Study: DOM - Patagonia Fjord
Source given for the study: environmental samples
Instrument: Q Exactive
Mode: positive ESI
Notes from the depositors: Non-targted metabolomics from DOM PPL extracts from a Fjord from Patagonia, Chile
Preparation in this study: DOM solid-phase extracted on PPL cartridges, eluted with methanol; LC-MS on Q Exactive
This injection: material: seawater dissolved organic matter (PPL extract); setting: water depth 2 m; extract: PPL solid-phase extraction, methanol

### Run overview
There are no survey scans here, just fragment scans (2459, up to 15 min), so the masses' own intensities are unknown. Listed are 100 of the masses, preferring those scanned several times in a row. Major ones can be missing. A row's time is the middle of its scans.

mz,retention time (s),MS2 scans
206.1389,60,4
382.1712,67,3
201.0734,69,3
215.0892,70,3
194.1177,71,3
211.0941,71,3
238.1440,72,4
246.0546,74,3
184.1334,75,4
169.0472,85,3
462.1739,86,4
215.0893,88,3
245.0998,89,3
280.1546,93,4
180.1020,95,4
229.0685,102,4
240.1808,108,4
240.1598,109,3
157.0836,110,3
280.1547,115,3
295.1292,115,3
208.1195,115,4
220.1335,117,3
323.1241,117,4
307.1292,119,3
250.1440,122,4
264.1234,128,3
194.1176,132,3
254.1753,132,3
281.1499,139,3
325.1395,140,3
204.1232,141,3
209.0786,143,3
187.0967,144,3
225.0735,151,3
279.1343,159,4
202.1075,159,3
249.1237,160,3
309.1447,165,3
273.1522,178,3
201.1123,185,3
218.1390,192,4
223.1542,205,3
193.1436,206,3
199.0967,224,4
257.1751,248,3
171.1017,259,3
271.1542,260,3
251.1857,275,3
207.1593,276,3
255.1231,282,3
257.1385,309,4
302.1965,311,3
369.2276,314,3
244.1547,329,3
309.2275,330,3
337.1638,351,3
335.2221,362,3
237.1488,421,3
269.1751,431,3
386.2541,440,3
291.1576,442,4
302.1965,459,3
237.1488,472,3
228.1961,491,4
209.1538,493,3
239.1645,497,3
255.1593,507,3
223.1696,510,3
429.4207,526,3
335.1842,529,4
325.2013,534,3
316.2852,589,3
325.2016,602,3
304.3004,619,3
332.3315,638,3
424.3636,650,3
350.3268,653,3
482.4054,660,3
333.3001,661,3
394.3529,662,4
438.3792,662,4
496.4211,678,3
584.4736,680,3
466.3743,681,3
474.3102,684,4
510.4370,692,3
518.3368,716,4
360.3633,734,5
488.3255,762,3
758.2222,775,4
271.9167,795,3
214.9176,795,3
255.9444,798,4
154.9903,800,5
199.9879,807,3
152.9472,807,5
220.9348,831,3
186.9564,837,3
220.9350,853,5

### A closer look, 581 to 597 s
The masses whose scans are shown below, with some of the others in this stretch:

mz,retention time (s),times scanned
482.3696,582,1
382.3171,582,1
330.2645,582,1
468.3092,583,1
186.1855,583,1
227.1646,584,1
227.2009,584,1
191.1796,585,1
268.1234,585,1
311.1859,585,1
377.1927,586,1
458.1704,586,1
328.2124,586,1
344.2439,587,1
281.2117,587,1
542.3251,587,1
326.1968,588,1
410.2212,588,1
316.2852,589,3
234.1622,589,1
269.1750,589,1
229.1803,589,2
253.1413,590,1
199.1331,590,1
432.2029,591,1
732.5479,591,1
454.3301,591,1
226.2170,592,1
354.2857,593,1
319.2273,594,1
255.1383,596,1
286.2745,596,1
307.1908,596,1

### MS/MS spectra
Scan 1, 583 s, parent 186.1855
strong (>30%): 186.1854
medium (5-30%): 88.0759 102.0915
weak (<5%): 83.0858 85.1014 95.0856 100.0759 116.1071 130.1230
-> Ion C11H24NO+, likely [M+H]+ of C11H23NO; structure open. Estimated probability 1.00.
Ranked candidates for C11H23NO [M+H]+: undecanamide, CCCCCCCCCCC(N)=O: 49%; not listed: 51%

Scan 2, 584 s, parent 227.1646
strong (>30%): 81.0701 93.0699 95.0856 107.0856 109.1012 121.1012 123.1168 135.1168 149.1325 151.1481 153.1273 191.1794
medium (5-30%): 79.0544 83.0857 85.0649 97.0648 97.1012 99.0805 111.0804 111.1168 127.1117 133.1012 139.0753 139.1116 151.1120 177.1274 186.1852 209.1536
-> Tentatively Methyl dihydrojasmonate, CCCCCC1C(=O)CCC1CC(=O)OC or a related isomer (C13H22O3, [M+H]+). Estimated probability 0.50.
Ranked candidates for C13H22O3 [M+H]+: Methyl dihydrojasmonate, CCCCCC1C(=O)CCC1CC(=O)OC: 44%; not listed: 56%

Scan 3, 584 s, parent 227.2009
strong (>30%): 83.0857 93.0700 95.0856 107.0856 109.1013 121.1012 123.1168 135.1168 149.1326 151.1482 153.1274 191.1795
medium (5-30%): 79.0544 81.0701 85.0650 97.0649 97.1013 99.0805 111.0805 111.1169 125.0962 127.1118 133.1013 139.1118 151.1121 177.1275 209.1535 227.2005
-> The ion is C14H27O2+. Estimated probability 1.00.

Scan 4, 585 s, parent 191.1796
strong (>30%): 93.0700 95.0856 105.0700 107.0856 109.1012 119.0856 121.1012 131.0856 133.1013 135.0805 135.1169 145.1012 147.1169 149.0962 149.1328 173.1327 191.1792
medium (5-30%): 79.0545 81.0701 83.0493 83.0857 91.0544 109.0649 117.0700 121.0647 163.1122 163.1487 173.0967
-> The ion is C14H23+. Estimated probability 1.00.

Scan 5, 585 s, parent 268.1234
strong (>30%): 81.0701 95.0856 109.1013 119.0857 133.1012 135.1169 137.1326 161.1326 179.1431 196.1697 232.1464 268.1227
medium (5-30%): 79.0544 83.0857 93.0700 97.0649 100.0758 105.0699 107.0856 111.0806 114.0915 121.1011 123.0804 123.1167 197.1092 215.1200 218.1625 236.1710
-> Precursor loses HCl to 232.1464. Fragments with one fitting formula: 114.0915 C6H12NO+, 100.0758 C5H10NO+, 83.0857 C6H11+.

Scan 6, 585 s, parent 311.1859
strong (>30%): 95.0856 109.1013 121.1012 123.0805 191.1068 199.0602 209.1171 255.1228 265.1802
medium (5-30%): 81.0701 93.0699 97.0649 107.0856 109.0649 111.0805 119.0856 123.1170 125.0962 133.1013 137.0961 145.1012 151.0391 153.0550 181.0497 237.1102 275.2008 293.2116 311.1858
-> Ion C17H27O5+, likely [M+H]+ of C17H26O5; structure open. Estimated probability 0.78.

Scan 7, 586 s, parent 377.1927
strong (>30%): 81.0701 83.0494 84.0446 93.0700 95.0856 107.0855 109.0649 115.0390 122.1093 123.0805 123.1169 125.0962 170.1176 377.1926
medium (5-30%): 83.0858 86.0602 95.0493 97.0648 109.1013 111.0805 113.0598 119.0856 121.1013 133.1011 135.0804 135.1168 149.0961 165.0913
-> Ion formula probably C19H30NaO6+. Another ion of the same compound would help confirm this. Estimated probability 0.56.

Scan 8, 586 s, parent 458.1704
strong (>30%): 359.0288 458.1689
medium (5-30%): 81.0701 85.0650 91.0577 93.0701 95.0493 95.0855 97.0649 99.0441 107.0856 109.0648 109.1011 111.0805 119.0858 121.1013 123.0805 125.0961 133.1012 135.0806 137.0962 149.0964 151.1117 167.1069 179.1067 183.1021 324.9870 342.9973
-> Likely siloxane background ion. This scan alone may not settle the call. Estimated probability 0.93.

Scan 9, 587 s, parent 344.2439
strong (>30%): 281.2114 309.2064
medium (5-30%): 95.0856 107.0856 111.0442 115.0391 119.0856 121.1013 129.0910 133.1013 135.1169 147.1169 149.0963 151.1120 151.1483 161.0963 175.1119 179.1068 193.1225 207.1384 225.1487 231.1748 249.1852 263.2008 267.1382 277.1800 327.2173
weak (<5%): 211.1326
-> Ion C18H34NO5+, likely [M+NH4]+ of C18H30O5; structure open. Estimated probability 0.99.

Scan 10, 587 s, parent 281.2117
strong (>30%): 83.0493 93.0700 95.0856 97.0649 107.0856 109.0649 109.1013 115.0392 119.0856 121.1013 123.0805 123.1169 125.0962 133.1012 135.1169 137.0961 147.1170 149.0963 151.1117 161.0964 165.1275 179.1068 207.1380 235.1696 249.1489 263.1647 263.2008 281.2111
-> The ion is C17H29O3+. Estimated probability 0.99.

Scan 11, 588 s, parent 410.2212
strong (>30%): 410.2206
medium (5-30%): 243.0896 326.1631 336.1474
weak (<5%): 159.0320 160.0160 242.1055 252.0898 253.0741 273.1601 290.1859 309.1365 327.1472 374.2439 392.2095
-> Ion formula probably C21H33ClN3O3+. Estimated probability 0.57.

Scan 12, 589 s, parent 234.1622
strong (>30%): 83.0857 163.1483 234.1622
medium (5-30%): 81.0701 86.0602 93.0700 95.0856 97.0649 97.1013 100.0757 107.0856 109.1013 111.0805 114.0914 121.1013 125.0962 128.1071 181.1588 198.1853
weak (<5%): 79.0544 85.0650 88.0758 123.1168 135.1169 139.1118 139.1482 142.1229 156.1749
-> Tentatively 12-chlorododecanamide, NC(=O)CCCCCCCCCCCCl or a related isomer (C12H24ClNO, [M+H]+). Estimated probability 0.68.

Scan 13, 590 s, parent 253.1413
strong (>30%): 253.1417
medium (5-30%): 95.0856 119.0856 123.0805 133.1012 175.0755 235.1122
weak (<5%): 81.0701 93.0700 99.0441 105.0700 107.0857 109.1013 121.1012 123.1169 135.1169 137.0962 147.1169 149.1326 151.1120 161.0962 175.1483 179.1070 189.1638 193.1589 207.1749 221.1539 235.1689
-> Ion C12H22NaO4+, likely [M+Na]+ of C12H22O4; structure open. This scan alone may not settle the call. Estimated probability 0.74.

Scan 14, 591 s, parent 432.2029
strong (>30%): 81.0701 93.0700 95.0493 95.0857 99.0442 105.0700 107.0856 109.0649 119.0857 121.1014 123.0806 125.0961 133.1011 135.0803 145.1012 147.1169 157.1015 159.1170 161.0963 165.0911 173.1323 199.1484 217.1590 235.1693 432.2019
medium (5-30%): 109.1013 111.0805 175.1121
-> Formula candidates: C23H30NO7+, score 0.60. Fragments with one fitting formula: 173.1323 C13H17+, 159.1170 C12H15+, 119.0857 C9H11+, 109.0649 C7H9O+, 95.0857 C7H11+.

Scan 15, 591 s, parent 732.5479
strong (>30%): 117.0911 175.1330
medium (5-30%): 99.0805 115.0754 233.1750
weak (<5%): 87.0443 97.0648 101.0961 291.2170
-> Likely PPG (12), CC(O)COC(C)COC(C)COC(C)COC(C)COC(C)COC(C)COC(C)COC(C)COC(C)COC(C)COC(C)CO (C36H74O13, [M+NH4]+). Estimated probability 0.89.
Ranked candidates for C36H74O13 [M+NH4]+: PPG (12), CC(O)COC(C)COC(C)COC(C)COC(C)COC(C)COC(C)COC(C)COC(C)COC(C)COC(C)COC(C)CO: 89%; not listed: 11%

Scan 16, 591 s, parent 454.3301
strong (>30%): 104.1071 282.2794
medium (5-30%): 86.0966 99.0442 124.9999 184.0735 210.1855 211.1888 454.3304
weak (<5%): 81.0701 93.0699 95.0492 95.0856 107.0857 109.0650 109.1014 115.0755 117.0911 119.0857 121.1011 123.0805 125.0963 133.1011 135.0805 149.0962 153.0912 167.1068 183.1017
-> Likely the lipid LPC O-14:0 (C22H48NO6P, [M+H]+). Estimated probability 0.75.

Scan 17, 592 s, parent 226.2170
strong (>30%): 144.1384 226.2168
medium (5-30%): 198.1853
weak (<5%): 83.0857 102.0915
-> The ion is C14H28NO+. Estimated probability 1.00.

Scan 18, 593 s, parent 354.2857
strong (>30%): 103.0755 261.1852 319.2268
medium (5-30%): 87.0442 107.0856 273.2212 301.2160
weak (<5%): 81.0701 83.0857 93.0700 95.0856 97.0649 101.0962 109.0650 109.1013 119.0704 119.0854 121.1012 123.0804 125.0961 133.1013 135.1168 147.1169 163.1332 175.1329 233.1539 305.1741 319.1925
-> Fragments with one fitting formula: 107.0856 C8H11+, 103.0755 C5H11O2+, 87.0442 C4H7O2+.

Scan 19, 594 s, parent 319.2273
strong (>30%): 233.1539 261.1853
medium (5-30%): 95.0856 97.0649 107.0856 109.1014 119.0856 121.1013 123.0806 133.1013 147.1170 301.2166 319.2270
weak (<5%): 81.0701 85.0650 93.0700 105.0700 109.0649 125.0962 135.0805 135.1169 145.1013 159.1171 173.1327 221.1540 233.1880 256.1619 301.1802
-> The ion is C20H31O3+. Estimated probability 1.00.

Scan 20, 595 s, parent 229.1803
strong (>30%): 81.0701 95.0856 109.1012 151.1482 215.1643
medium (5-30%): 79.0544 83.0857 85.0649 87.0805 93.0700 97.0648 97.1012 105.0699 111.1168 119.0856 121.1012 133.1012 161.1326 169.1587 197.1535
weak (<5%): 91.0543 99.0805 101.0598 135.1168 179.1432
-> Ion C13H25O3+, likely [M+H]+ of C13H24O3; structure open. Estimated probability 0.99. Class: Fatty Acyls.

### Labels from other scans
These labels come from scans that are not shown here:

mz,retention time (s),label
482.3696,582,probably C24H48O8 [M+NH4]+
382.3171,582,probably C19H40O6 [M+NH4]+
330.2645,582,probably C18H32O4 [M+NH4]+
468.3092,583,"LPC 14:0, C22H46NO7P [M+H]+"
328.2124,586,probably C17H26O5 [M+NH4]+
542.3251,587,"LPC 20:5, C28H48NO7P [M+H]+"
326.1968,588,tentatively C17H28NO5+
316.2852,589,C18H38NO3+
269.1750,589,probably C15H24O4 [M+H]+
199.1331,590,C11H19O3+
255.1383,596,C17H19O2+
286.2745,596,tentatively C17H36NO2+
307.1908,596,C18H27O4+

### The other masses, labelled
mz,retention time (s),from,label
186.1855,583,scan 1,probably C11H23NO [M+H]+
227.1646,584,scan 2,"tentatively Methyl dihydrojasmonate or an isomer, C13H22O3 [M+H]+"
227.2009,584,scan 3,C14H27O2+
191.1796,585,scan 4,C14H23+
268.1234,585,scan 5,unknown
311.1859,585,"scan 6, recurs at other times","probably C17H26O5 [M+H]+ (perhaps background, or a peak's tail)"
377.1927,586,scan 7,tentatively C19H30NaO6+
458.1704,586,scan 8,probably a siloxane background ion
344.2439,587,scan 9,probably C18H30O5 [M+NH4]+
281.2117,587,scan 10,C17H29O3+
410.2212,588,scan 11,tentatively C21H33ClN3O3+
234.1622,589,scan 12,"tentatively 12-chlorododecanamide or an isomer, C12H24ClNO [M+H]+"
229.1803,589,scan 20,probably C13H24O3 [M+H]+
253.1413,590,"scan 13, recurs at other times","probably C12H22O4 [M+Na]+ (perhaps background, or a peak's tail)"
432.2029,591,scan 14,unknown
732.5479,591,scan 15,"likely PPG (12), C36H74O13 [M+NH4]+, usually a lab contaminant"
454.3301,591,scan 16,"likely LPC O-14:0, C22H48NO6P [M+H]+"
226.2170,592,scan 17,C14H28NO+
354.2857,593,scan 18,unknown
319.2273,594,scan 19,C20H31O3+